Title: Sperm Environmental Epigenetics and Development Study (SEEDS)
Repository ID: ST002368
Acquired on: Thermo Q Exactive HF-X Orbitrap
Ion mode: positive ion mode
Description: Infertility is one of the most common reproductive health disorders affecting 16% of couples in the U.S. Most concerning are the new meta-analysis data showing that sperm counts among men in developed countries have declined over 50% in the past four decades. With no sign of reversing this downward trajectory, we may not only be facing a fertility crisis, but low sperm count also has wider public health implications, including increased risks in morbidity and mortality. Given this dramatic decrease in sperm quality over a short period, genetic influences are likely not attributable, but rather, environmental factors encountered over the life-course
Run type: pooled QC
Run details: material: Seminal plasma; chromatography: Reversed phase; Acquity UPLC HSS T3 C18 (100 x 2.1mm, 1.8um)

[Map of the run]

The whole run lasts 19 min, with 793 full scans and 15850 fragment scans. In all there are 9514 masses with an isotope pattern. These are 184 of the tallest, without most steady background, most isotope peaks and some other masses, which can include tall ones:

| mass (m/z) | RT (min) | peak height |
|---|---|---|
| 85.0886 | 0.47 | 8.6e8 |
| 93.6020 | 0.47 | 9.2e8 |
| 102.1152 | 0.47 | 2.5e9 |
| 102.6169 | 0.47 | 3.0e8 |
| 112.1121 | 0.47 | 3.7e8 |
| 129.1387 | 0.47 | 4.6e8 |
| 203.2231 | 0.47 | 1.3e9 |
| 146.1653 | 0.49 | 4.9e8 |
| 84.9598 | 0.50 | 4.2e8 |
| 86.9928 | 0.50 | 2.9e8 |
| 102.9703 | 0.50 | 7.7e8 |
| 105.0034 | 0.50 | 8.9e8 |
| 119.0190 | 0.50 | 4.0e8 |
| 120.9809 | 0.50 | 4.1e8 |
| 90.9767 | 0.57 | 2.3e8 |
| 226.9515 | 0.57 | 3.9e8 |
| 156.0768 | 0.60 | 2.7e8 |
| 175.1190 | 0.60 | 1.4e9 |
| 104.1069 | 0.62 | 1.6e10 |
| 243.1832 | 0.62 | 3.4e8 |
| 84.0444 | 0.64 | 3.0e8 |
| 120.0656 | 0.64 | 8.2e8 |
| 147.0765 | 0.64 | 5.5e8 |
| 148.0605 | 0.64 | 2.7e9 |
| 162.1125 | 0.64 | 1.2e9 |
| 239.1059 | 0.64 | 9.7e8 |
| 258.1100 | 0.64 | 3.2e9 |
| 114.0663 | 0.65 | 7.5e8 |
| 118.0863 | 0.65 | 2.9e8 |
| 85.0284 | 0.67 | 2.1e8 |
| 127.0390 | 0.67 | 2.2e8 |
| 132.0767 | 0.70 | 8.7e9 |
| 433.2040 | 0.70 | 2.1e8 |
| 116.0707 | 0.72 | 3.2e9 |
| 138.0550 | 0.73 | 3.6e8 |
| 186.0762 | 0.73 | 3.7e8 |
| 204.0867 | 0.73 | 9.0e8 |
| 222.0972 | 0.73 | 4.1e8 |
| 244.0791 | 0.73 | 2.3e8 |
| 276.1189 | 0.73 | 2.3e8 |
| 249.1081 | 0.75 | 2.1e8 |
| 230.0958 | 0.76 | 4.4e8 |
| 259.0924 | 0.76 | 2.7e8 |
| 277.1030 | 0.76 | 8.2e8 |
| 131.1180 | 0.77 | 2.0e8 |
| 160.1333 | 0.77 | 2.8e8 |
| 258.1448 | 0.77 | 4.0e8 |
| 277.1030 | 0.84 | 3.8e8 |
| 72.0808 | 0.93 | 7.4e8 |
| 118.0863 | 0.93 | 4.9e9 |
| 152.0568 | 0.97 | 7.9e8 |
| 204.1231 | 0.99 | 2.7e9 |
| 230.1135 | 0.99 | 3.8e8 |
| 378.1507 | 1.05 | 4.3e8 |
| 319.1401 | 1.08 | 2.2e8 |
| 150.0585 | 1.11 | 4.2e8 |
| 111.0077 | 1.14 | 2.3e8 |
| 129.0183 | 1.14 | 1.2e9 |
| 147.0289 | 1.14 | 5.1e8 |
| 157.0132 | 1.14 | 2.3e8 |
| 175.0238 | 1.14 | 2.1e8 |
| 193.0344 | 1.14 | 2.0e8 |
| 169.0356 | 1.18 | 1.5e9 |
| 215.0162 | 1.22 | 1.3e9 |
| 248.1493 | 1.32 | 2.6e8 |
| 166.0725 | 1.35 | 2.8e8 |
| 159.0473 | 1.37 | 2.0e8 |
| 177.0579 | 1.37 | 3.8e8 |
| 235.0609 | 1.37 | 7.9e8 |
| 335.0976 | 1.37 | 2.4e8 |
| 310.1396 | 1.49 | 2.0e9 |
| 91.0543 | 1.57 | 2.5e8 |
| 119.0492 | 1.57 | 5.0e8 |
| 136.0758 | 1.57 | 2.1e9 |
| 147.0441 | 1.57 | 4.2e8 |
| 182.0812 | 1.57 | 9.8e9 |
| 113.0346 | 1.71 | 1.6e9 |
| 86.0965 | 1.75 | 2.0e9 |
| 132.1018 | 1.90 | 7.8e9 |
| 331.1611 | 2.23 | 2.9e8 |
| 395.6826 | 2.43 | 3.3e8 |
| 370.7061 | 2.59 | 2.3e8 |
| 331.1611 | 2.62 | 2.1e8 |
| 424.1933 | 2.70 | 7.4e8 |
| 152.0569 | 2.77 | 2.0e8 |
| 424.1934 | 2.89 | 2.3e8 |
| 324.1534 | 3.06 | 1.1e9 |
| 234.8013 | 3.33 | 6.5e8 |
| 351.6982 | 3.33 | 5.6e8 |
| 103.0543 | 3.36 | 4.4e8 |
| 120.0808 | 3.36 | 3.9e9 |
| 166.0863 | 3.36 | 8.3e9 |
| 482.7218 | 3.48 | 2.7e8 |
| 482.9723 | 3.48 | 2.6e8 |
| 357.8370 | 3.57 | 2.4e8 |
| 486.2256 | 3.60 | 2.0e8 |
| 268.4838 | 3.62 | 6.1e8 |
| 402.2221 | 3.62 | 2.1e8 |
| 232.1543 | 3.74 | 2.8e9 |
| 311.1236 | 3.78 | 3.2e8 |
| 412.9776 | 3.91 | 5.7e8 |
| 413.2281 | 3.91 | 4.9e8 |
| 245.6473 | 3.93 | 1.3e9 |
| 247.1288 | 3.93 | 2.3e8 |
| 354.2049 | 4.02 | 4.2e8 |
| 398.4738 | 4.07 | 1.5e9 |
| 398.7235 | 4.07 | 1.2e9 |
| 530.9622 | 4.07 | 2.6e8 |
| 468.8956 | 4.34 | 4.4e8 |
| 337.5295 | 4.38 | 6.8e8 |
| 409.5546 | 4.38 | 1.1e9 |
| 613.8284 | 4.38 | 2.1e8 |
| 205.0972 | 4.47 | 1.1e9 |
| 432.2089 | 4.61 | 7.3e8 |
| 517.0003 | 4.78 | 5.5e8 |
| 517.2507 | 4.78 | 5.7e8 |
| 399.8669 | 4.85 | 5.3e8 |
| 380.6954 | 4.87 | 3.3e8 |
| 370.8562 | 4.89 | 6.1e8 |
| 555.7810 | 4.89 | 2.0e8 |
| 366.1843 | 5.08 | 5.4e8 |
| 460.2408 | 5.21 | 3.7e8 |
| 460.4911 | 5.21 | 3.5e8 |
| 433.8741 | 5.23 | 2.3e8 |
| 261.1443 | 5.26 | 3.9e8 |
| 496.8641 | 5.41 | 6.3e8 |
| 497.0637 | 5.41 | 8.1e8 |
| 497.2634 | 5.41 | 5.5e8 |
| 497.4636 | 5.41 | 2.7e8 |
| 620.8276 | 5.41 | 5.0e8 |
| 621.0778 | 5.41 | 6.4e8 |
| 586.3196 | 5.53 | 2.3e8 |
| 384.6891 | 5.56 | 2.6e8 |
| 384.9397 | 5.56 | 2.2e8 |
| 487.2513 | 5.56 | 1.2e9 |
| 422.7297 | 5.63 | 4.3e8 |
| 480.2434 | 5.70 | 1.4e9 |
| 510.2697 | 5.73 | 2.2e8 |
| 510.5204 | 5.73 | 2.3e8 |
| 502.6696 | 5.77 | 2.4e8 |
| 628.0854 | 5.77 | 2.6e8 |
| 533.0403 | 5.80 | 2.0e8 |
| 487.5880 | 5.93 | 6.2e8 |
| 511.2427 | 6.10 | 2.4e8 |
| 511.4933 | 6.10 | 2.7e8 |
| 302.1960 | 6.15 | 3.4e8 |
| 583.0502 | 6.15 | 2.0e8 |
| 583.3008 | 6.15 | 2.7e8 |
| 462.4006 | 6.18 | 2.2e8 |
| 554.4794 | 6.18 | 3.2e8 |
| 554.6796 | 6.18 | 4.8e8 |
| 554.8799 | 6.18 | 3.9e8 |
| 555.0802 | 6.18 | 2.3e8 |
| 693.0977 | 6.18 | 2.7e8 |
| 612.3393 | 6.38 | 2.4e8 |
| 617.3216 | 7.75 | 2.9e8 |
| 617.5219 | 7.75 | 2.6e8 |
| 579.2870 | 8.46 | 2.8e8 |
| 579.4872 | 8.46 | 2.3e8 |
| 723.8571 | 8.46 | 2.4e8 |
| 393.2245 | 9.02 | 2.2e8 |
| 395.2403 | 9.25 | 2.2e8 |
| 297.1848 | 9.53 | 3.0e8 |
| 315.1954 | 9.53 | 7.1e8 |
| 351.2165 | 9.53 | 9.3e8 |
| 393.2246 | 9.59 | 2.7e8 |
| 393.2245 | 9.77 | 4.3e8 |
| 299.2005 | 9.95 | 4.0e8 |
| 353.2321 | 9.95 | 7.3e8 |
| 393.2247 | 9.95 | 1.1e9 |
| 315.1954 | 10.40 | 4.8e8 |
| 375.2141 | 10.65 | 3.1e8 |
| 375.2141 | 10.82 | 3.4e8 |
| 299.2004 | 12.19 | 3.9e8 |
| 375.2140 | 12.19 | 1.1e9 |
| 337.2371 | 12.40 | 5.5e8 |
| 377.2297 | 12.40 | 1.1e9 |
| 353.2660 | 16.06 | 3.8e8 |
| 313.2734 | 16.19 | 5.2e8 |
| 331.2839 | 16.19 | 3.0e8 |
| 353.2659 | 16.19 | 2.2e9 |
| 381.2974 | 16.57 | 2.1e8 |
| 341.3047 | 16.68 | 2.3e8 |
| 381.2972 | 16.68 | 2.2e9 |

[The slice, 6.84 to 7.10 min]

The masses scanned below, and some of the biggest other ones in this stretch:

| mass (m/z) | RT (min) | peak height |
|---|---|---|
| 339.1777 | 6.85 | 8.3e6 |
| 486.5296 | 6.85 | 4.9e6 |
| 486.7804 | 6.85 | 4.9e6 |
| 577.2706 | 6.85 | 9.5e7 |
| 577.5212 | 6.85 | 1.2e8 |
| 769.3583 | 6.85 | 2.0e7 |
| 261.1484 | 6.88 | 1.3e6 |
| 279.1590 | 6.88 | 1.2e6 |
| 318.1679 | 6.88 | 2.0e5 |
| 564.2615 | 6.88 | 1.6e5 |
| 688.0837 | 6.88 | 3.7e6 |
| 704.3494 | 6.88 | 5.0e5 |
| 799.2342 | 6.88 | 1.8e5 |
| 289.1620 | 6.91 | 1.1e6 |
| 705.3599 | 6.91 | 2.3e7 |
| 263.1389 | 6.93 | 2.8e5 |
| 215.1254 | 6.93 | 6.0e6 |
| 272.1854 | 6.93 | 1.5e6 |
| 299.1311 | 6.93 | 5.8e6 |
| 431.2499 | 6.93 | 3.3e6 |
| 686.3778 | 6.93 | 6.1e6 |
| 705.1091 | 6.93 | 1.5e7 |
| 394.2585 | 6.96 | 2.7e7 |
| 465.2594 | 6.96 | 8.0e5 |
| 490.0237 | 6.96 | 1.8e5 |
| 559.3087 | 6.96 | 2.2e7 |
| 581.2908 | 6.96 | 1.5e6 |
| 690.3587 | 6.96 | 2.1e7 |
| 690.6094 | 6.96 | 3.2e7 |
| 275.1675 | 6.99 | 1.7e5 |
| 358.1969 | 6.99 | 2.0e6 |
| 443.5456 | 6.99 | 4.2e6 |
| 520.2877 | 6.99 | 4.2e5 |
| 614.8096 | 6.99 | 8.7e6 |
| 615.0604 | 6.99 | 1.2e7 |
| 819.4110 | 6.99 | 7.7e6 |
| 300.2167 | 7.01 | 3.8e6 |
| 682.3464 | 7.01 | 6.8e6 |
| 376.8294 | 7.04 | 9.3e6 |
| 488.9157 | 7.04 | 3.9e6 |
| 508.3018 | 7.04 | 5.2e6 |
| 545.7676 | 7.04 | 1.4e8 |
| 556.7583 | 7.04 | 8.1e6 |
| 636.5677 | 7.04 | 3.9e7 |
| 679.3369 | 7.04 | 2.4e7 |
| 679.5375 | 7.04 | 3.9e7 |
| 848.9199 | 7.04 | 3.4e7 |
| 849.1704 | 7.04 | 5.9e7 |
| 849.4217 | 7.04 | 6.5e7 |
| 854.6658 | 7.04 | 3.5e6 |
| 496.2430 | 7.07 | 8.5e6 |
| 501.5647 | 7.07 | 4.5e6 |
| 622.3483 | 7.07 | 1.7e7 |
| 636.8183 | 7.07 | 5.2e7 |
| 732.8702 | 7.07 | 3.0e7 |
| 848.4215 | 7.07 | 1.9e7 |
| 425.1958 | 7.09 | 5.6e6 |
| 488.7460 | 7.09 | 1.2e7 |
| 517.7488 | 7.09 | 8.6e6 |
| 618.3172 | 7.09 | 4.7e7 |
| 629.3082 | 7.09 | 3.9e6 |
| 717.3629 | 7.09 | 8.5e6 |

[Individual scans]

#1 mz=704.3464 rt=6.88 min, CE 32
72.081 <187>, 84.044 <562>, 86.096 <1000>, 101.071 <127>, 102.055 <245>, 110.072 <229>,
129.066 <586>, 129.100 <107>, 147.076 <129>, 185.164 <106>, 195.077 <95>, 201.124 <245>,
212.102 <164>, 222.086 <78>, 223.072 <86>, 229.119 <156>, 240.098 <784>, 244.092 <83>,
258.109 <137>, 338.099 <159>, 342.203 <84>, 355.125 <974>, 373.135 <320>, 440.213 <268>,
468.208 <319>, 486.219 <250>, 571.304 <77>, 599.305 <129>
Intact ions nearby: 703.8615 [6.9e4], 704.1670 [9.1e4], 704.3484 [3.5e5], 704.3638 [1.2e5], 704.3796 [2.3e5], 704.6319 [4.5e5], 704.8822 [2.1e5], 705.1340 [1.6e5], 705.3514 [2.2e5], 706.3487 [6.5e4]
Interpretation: Likely formula C29H49N7O13 ([M+H]+, ion C29H50N7O13+).
Peak assignments: 72.081 C4H10N+ | 84.044 C4H6NO+ | 86.096 C5H12N+ | 101.071 C4H9N2O+ | 102.055 C4H8NO2+ | 110.072 C5H8N3+ | 129.066 C5H9N2O2+ | 147.076 C5H11N2O3+ | 185.164 C10H21N2O+ | 195.077 C9H11N2O3+ | 201.124 C9H17N2O3+ | 212.102 C9H14N3O3+ | 223.072 C10H11N2O4+ | 240.098 C10H14N3O4+ | 244.092 C9H14N3O5+ | 258.109 C10H16N3O5+ | 338.099 C14H16N3O7+

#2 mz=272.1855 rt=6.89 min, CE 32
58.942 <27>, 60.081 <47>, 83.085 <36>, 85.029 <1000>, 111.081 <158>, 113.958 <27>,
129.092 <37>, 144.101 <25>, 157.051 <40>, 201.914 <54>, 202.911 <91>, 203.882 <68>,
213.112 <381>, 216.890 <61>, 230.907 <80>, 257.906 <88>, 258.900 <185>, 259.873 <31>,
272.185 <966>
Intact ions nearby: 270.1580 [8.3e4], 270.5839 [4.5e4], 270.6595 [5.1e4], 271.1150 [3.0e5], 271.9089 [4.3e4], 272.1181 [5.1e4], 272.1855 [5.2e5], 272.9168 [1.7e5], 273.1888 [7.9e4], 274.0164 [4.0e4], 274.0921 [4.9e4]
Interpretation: [M+H]+ of CAR 7:1, C14H25NO4 (rule-based lipid annotation).
Peak assignments: 60.081 C3H10N+ | 85.029 C4H5O2+ | 111.081 C7H11O+ | 213.112 C11H17O4+ | 272.185 precursor

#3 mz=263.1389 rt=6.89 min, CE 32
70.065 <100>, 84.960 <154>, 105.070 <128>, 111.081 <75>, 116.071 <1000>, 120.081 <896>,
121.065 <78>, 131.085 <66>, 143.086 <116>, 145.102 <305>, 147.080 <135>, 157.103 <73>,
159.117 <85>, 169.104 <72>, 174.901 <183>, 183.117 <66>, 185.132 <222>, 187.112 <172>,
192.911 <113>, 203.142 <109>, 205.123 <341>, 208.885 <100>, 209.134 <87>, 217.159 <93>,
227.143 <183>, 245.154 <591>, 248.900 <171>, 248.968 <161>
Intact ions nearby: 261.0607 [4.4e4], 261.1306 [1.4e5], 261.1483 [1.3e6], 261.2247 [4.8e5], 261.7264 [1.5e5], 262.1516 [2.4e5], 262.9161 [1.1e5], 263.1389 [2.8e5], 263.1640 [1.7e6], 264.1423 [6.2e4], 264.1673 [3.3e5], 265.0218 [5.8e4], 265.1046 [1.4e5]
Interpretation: The ion is C14H19N2O3+. This ion alone may not settle the call.
Peak assignments: 70.065 C4H8N+ | 105.070 C8H9+ | 111.081 C7H11O+ | 116.071 C5H10NO2+ | 120.081 C8H10N+ | 121.065 C8H9O+ | 131.085 C10H11+ | 143.086 C11H11+ | 145.102 C11H13+ | 147.080 C10H11O+ | 159.117 C12H15+ | 187.112 C13H15O+ | 205.123 C13H17O2+

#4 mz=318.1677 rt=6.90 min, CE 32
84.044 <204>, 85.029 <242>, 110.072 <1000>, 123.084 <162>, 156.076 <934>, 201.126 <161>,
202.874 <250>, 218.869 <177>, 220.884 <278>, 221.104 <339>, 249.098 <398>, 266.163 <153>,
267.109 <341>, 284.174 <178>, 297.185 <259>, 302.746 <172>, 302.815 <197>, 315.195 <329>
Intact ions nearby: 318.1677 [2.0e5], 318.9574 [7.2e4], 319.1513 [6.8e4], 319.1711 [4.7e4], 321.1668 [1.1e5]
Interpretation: Fragments with one fitting formula: 156.076 C6H10N3O2+, 110.072 C5H8N3+, 85.029 C4H5O2+, 84.044 C4H6NO+. Possible markers: 110.072 (histidine immonium), 84.044 (glutamate or glutamine fragment). No confident formula. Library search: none.

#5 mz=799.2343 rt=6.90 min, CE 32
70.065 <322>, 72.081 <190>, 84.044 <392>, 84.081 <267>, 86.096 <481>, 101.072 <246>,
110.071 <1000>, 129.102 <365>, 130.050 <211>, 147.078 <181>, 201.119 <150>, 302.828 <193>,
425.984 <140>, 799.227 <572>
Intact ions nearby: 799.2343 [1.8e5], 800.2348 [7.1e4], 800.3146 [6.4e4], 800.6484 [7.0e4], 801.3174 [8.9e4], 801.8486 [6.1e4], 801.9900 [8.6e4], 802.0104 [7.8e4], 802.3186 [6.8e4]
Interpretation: Fragments with one fitting formula: 130.050 C5H8NO3+, 129.102 C6H13N2O+, 110.071 C5H8N3+, 86.096 C5H12N+, 84.081 C5H10N+, 84.044 C4H6NO+, 72.081 C4H10N+, 70.065 C4H8N+. Possible markers: 110.071 (histidine immonium), 86.096 (leucine or isoleucine immonium), 84.081 (lysine or pipecolate immonium). No confident formula. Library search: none.

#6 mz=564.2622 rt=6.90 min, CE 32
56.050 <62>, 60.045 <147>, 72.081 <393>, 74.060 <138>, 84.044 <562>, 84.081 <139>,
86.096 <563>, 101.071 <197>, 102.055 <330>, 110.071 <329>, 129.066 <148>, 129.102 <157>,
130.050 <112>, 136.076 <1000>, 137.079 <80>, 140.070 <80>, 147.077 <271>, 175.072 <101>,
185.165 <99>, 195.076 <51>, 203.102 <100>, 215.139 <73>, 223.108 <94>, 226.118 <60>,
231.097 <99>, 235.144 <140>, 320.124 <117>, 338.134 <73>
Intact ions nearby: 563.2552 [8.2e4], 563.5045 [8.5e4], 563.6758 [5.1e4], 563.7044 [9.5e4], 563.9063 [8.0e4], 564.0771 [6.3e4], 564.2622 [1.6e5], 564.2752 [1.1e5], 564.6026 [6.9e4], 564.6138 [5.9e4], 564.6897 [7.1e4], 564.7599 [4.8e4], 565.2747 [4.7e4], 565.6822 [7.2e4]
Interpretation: Ion formula probably C24H39N5NaO9+. This ion alone may not settle the call. The spectrum may be mixed.
Peak assignments: 56.050 C3H6N+ | 60.045 C2H6NO+ | 72.081 C4H10N+ | 74.060 C3H8NO+ | 84.044 C4H6NO+ | 84.081 C5H10N+ | 86.096 C5H12N+ | 101.071 C4H9N2O+ | 102.055 C4H8NO2+ | 110.071 C5H8N3+ | 129.066 C5H9N2O2+ | 129.102 C6H13N2O+ | 130.050 C5H8NO3+ | 136.076 C8H10NO+ | 140.070 C7H10NO2+ | 147.077 C5H11N2O3+ | 175.072 C6H11N2O4+ | 185.165 C10H21N2O+ | 195.076 C9H11N2O3+ | 203.102 C8H15N2O4+ | 215.139 C10H19N2O3+ | 223.108 C11H15N2O3+ | 226.118 C10H16N3O3+ | 231.097 C9H15N2O5+ | 235.144 C13H19N2O2+ | 320.124 C15H18N3O5+

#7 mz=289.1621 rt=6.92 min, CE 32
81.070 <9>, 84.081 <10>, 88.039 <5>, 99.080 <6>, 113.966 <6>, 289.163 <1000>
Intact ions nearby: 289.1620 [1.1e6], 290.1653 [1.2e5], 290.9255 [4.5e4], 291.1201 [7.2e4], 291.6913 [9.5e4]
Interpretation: Level 4: C10H21N6O4+.
Peak assignments: 81.070 C6H9+ | 84.081 C5H10N+ | 88.039 C3H6NO2+ | 99.080 C6H11O+ | 289.163 precursor

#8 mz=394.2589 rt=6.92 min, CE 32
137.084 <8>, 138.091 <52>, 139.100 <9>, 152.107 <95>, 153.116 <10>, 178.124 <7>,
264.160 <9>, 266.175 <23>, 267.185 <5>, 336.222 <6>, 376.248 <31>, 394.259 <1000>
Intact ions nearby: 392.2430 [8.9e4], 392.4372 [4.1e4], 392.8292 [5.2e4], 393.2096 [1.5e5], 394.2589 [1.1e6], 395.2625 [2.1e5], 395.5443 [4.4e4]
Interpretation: The ion is C22H36NO5+.
Peak assignments: 138.091 C8H12NO+ | 152.107 C9H14NO+ | 264.160 C15H22NO3+ | 266.175 C15H24NO3+ | 376.248 C22H34NO4+ | 394.259 precursor

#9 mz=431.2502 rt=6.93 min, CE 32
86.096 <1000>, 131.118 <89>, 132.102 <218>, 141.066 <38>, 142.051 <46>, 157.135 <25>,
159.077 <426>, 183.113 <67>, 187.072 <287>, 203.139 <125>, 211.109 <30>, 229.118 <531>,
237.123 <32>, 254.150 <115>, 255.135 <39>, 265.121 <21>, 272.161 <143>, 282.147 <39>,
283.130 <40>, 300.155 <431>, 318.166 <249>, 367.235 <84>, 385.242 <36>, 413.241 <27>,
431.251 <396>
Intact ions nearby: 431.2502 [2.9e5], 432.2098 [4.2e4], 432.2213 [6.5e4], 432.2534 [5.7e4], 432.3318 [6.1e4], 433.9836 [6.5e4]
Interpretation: Likely formula C19H34N4O7 ([M+H]+, ion C19H35N4O7+).
Peak assignments: 86.096 C5H12N+ | 131.118 C6H15N2O+ | 132.102 C6H14NO2+ | 142.051 C6H8NO3+ | 159.077 C6H11N2O3+ | 183.113 C9H15N2O2+ | 187.072 C7H11N2O4+ | 203.139 C9H19N2O3+ | 229.118 C10H17N2O4+ | 254.150 C12H20N3O3+ | 272.161 C12H22N3O4+ | 300.155 C13H22N3O5+ | 318.166 C13H24N3O6+ | 367.235 C18H31N4O4+ | 431.251 precursor

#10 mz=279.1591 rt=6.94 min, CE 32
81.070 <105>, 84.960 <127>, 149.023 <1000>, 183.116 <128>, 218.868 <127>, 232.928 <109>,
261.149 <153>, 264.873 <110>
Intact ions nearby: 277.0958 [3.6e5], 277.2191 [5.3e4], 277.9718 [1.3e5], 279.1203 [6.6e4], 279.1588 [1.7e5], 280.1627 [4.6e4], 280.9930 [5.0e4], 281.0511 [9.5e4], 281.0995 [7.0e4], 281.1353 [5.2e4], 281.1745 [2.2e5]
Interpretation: Likely formula C16H22O4 ([M+H]+, ion C16H23O4+). Class: Benzene and substituted derivatives.
Peak assignments: 81.070 C6H9+ | 149.023 C8H5O3+ | 261.149 C16H21O3+

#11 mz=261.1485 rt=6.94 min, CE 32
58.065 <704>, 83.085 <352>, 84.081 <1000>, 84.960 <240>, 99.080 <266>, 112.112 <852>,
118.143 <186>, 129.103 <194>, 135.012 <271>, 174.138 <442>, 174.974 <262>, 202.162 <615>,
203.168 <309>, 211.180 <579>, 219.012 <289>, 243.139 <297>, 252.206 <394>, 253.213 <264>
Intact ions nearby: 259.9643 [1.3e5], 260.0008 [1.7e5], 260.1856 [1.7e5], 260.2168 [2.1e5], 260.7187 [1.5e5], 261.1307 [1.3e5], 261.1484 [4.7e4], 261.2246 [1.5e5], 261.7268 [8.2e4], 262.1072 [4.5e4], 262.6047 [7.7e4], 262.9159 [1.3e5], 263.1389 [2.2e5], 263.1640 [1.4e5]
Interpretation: Appears at about the same time as scan 10, and the two masses fit one molecule, C16H22O4, as [M+H]+ there and [M+H-H2O]+ here. Without that clue: Fragments with one fitting formula: 112.112 C7H14N+, 99.080 C6H11O+, 84.081 C5H10N+, 58.065 C3H8N+. Possible markers: 84.081 (lysine or pipecolate immonium). No confident formula. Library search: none. The spectrum may be mixed.

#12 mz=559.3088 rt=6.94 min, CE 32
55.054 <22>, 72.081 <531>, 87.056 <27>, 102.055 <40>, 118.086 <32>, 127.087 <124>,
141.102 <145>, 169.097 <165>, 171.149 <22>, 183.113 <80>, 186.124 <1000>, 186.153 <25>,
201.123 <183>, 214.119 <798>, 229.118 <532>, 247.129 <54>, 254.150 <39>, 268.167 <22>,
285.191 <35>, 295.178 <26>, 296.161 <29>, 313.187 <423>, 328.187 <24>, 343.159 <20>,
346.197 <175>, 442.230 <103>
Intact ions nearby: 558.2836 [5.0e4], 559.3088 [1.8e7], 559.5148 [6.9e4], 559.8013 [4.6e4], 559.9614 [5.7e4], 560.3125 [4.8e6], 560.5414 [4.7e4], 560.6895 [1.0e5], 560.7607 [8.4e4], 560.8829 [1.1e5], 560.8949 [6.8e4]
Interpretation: Likely formula C24H42N6O9 ([M+H]+, ion C24H43N6O9+). Class: Carboxylic acids and derivatives.
Chance of each structure for C24H42N6O9 [M+H]+: CC(C)C(NC(=O)C(CCC(=O)O)NC(=O)C(NC(=O)C(NC(=O)C(N)CC(N)=O)C(C)C)C(C)C)C(=O)O (in silico): 15% | none of these: 85%
Peak assignments: 72.081 C4H10N+ | 102.055 C4H8NO2+ | 127.087 C6H11N2O+ | 141.102 C7H13N2O+ | 169.097 C8H13N2O2+ | 183.113 C9H15N2O2+ | 186.124 C8H16N3O2+ | 201.123 C9H17N2O3+ | 214.119 C9H16N3O3+ | 229.118 C10H17N2O4+ | 247.129 C10H19N2O5+ | 442.230 C19H32N5O7+

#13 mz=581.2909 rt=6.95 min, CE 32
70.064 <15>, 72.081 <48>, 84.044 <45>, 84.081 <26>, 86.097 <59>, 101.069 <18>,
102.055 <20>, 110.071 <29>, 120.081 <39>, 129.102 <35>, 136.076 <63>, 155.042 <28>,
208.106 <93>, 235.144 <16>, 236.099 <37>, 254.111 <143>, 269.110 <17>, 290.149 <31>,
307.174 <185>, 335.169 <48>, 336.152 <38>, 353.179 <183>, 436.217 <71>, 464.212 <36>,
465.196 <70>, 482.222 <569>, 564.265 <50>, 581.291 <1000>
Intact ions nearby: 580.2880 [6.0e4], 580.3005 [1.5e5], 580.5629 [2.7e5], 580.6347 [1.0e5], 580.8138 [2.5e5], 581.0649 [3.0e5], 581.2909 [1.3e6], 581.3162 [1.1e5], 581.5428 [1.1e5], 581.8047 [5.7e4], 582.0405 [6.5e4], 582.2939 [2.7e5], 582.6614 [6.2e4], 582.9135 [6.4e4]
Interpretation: Elutes with scan 12, and the two masses fit one molecule, C24H42N6O9, as [M+H]+ there and [M+Na]+ here. The ion is then C24H42N6NaO9+.
Chance of each structure for C24H42N6O9 [M+Na]+: CC(C)C(NC(=O)C(CCC(=O)O)NC(=O)C(NC(=O)C(NC(=O)C(N)CC(N)=O)C(C)C)C(C)C)C(=O)O (in silico): 18% | none of these: 82%
Peak assignments: 72.081 C4H10N+ | 84.044 C4H6NO+ | 84.081 C5H10N+ | 86.097 C5H12N+ | 110.071 C5H8N3+ | 120.081 C8H10N+ | 129.102 C6H13N2O+ | 136.076 C8H10NO+ | 155.042 C4H8N2NaO3+ | 208.106 C8H15N3NaO2+ | 236.099 C6H14N5O5+ | 254.111 C9H17N3NaO4+ | 307.174 C13H24N4NaO3+ | 336.152 C11H22N5O7+ | 436.217 C18H31N5NaO6+ | 464.212 C19H31N5NaO7+ | 465.196 C19H30N4NaO8+ | 482.222 C19H33N5NaO8+ | 564.265 C24H39N5NaO9+ | 581.291 precursor

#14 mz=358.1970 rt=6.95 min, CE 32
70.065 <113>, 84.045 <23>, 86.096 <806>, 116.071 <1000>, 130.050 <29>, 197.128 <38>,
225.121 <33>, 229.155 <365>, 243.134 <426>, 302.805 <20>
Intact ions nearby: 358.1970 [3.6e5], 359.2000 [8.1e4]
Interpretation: Likely formula C16H27N3O6 ([M+H]+, ion C16H28N3O6+). Class: Carboxylic acids and derivatives.
Chance of each structure for C16H27N3O6 [M+H]+: CCC(C)C(NC(=O)C(CO)NC(C)=O)C(=O)N1CCCC1C(=O)O (in silico): 12% | none of these: 88%
Peak assignments: 70.065 C4H8N+ | 86.096 C5H12N+ | 116.071 C5H10NO2+ | 229.155 C11H21N2O3+ | 243.134 C11H19N2O4+

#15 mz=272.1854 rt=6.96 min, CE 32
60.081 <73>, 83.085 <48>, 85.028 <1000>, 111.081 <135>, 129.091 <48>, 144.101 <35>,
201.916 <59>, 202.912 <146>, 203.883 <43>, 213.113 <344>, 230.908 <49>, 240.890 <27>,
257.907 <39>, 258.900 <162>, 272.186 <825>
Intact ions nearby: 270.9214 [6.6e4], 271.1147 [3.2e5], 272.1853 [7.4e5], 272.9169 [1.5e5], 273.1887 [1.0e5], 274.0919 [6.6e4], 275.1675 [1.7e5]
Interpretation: acylcarnitine; CAR 7:1; C14H25NO4; [M+H]+. Double-bond position and branching are not determined.
Peak assignments: 60.081 C3H10N+ | 83.085 C6H11+ | 85.028 C4H5O2+ | 111.081 C7H11O+ | 129.091 C7H13O2+ | 213.113 C11H17O4+ | 272.186 precursor

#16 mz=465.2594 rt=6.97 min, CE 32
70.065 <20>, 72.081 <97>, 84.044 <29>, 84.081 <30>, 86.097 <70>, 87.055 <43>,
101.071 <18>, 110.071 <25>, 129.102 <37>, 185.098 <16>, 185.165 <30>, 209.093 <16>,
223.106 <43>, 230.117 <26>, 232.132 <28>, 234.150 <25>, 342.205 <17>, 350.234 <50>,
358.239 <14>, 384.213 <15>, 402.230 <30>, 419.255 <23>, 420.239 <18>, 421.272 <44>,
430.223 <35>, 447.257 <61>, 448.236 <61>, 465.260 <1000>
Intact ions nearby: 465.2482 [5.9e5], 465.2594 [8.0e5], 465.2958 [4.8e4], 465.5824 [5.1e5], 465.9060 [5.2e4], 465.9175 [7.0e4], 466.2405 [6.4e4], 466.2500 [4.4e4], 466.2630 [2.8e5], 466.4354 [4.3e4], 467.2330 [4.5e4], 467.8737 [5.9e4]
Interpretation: The ion is C24H37N2O7+.
Peak assignments: 70.065 C4H8N+ | 72.081 C4H10N+ | 84.044 C4H6NO+ | 84.081 C5H10N+ | 86.097 C5H12N+ | 87.055 C3H7N2O+ | 101.071 C4H9N2O+ | 129.102 C6H13N2O+ | 185.165 C10H21N2O+ | 230.117 C14H16NO2+ | 234.150 C14H20NO2+ | 342.205 C18H30O6+• | 358.239 C22H32NO3+ | 419.255 C23H35N2O5+ | 420.239 C23H34NO6+ | 430.223 C24H32NO6+ | 465.260 precursor

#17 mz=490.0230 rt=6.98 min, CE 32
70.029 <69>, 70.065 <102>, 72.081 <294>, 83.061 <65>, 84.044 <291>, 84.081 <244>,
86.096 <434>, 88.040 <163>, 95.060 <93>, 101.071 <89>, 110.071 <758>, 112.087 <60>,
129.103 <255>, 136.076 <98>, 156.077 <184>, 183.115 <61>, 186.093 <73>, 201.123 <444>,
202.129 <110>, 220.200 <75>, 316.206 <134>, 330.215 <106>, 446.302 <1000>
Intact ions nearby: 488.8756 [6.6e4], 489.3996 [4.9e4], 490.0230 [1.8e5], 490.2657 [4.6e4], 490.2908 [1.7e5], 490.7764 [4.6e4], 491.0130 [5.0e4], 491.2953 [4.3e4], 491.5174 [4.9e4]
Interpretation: Fragments with one fitting formula: 156.077 C6H10N3O2+, 136.076 C8H10NO+, 129.103 C6H13N2O+, 112.087 C5H10N3+, 110.071 C5H8N3+, 101.071 C4H9N2O+, 95.060 C5H7N2+, 88.040 C3H6NO2+, 86.096 C5H12N+, 84.081 C5H10N+, 84.044 C4H6NO+, 83.061 C4H7N2+, 72.081 C4H10N+, 70.065 C4H8N+. Possible markers: 110.071 (histidine immonium), 86.096 (leucine or isoleucine immonium), 84.081 (lysine or pipecolate immonium). No confident formula. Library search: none. The spectrum may be mixed.

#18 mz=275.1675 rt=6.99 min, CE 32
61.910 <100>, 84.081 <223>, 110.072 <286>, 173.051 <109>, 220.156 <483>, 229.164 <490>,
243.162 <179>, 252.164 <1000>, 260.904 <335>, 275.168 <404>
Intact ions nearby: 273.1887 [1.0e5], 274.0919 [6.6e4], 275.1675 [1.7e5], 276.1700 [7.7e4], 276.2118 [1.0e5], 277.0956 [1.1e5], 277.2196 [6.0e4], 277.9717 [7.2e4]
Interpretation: No confident formula. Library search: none.

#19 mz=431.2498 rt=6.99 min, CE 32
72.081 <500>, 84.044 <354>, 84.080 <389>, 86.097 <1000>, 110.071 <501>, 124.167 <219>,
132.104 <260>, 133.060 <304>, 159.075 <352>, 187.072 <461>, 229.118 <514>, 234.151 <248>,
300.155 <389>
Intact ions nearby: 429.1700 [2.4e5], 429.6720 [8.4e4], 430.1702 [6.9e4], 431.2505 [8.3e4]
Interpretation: Likely formula C19H34N4O7 ([M+H]+, ion C19H35N4O7+). This scan alone may not settle the call.
Peak assignments: 72.081 C4H10N+ | 84.044 C4H6NO+ | 84.080 C5H10N+ | 86.097 C5H12N+ | 110.071 C5H8N3+ | 187.072 C7H11N2O4+ | 229.118 C10H17N2O4+ | 300.155 C13H22N3O5+

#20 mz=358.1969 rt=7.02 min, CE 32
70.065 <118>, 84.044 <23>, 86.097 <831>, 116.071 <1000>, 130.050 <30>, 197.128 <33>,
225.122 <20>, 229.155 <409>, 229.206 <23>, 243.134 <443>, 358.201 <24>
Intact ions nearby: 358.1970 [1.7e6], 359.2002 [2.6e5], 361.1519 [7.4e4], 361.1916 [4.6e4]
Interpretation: Likely formula C16H27N3O6 ([M+H]+, ion C16H28N3O6+). Class: Carboxylic acids and derivatives.
Chance of each structure for C16H27N3O6 [M+H]+: CCC(C)C(NC(=O)C(CO)NC(C)=O)C(=O)N1CCCC1C(=O)O (in silico): 12% | none of these: 88%
Peak assignments: 70.065 C4H8N+ | 86.097 C5H12N+ | 116.071 C5H10NO2+ | 229.155 C11H21N2O3+ | 243.134 C11H19N2O4+ | 358.201 precursor

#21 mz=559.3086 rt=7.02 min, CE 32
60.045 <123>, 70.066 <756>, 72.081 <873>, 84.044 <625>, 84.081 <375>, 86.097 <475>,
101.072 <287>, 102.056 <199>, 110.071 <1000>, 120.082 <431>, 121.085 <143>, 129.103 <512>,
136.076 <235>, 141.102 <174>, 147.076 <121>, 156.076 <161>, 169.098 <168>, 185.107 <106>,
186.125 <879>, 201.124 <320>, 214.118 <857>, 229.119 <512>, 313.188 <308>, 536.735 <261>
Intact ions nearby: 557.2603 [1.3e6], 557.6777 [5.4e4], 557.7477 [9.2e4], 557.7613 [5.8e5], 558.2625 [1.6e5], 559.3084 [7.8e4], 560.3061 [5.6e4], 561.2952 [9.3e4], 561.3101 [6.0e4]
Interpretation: Likely formula C24H42N6O9 ([M+H]+, ion C24H43N6O9+). Class: Carboxylic acids and derivatives. This scan alone may not settle the call.
Chance of each structure for C24H42N6O9 [M+H]+: CC(C)C(NC(=O)C(CCC(=O)O)NC(=O)C(NC(=O)C(NC(=O)C(N)CC(N)=O)C(C)C)C(C)C)C(=O)O (in silico): 14% | none of these: 86%
Peak assignments: 60.045 C2H6NO+ | 70.066 C4H8N+ | 72.081 C4H10N+ | 84.044 C4H6NO+ | 84.081 C5H10N+ | 86.097 C5H12N+ | 101.072 C4H9N2O+ | 102.056 C4H8NO2+ | 110.071 C5H8N3+ | 120.082 C8H10N+ | 129.103 C6H13N2O+ | 136.076 C8H10NO+ | 141.102 C7H13N2O+ | 147.076 C5H11N2O3+ | 156.076 C6H10N3O2+ | 169.098 C8H13N2O2+ | 185.107 C12H13N2+ | 201.124 C9H17N2O3+ | 214.118 C7H14N6O2+• | 229.119 C10H17N2O4+ | 313.188 C14H25N4O4+

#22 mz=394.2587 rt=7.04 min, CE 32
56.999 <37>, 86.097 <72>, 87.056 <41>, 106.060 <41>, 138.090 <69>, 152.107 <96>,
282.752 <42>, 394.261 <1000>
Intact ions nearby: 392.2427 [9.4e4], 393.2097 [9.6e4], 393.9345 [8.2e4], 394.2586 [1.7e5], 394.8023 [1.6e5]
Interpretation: Ion formula probably C22H36NO5+. The spectrum may be mixed.

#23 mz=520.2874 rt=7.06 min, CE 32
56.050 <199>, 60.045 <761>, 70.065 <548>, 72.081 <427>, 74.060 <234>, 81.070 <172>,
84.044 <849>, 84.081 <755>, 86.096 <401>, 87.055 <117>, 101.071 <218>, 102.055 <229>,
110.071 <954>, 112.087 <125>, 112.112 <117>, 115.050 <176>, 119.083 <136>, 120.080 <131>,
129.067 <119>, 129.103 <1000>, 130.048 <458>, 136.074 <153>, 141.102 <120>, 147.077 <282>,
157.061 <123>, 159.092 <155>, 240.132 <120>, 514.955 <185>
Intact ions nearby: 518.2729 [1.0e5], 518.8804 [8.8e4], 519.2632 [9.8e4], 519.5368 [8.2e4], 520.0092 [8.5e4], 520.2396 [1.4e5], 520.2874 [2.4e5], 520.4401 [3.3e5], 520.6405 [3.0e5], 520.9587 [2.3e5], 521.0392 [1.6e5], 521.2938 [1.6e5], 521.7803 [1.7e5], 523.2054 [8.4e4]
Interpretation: Fragments with one fitting formula: 159.092 C10H11N2+, 157.061 C6H9N2O3+, 147.077 C5H11N2O3+, 141.102 C7H13N2O+, 129.103 C6H13N2O+, 115.050 C4H7N2O2+, 112.112 C7H14N+, 112.087 C5H10N3+, 110.071 C5H8N3+, 102.055 C4H8NO2+, 101.071 C4H9N2O+, 87.055 C3H7N2O+, 86.096 C5H12N+, 84.081 C5H10N+, 84.044 C4H6NO+, 81.070 C6H9+, 74.060 C3H8NO+, 72.081 C4H10N+, 70.065 C4H8N+, 60.045 C2H6NO+, 56.050 C3H6N+. Possible markers: 159.092 (tryptophan immonium), 110.071 (histidine immonium), 86.096 (leucine or isoleucine immonium). No confident formula. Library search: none. The spectrum may be mixed.

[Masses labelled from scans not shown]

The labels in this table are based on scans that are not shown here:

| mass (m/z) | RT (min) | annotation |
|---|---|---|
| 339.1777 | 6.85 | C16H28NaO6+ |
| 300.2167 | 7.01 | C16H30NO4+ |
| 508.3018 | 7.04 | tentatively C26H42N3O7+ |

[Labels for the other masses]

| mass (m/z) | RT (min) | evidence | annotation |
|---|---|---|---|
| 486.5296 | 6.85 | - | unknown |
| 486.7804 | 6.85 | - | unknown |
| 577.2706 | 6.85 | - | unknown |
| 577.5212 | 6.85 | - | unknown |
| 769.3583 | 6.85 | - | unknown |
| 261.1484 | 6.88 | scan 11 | unknown |
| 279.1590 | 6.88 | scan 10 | probably C16H22O4 [M+H]+ |
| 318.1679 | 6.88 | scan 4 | unknown |
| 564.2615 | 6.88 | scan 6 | tentatively C24H39N5NaO9+ (the spectrum may be mixed) |
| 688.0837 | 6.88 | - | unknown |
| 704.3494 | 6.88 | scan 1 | probably C29H49N7O13 [M+H]+ |
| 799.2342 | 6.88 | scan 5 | unknown |
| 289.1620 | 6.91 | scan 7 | C10H21N6O4+ |
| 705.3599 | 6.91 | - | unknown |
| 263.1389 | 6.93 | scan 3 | probably C14H19N2O3+ |
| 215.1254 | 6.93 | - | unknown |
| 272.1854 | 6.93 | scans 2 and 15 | CAR 7:1, C14H25NO4 [M+H]+ |
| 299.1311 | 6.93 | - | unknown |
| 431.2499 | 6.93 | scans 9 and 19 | probably C19H34N4O7 [M+H]+ |
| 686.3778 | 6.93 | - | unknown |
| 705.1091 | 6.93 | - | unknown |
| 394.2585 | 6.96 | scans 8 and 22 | C22H36NO5+ |
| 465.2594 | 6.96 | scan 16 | C24H37N2O7+ |
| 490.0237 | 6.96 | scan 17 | unknown |
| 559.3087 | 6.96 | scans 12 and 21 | probably C24H42N6O9 [M+H]+ |
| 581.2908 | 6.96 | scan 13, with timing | probably [M+Na]+ of the molecule that gives 559.3087 (C24H42N6O9) |
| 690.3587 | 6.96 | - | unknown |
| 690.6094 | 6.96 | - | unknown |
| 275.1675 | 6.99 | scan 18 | unknown |
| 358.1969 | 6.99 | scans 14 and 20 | probably C16H27N3O6 [M+H]+ |
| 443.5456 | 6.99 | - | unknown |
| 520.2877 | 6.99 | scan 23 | unknown |
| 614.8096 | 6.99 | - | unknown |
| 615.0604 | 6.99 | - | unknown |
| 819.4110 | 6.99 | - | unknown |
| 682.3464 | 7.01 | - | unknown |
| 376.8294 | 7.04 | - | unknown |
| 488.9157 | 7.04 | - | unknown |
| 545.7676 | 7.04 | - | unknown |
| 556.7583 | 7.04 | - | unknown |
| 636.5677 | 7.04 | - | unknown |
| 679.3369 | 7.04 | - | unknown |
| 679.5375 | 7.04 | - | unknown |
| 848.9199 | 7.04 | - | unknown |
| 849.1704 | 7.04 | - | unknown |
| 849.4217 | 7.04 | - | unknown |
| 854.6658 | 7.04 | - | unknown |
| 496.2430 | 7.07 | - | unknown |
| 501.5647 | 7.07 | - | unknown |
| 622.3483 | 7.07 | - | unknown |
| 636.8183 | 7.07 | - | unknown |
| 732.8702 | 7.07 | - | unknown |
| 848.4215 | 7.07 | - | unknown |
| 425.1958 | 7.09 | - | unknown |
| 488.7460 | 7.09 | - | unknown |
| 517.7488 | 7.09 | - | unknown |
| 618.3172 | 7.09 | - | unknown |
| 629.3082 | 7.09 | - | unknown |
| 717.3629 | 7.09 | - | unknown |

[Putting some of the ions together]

- At 6.96 min, 2 masses probably come from one molecule, C24H42N6O9: 559.3087 [M+H]+ and 581.2908 [M+Na]+.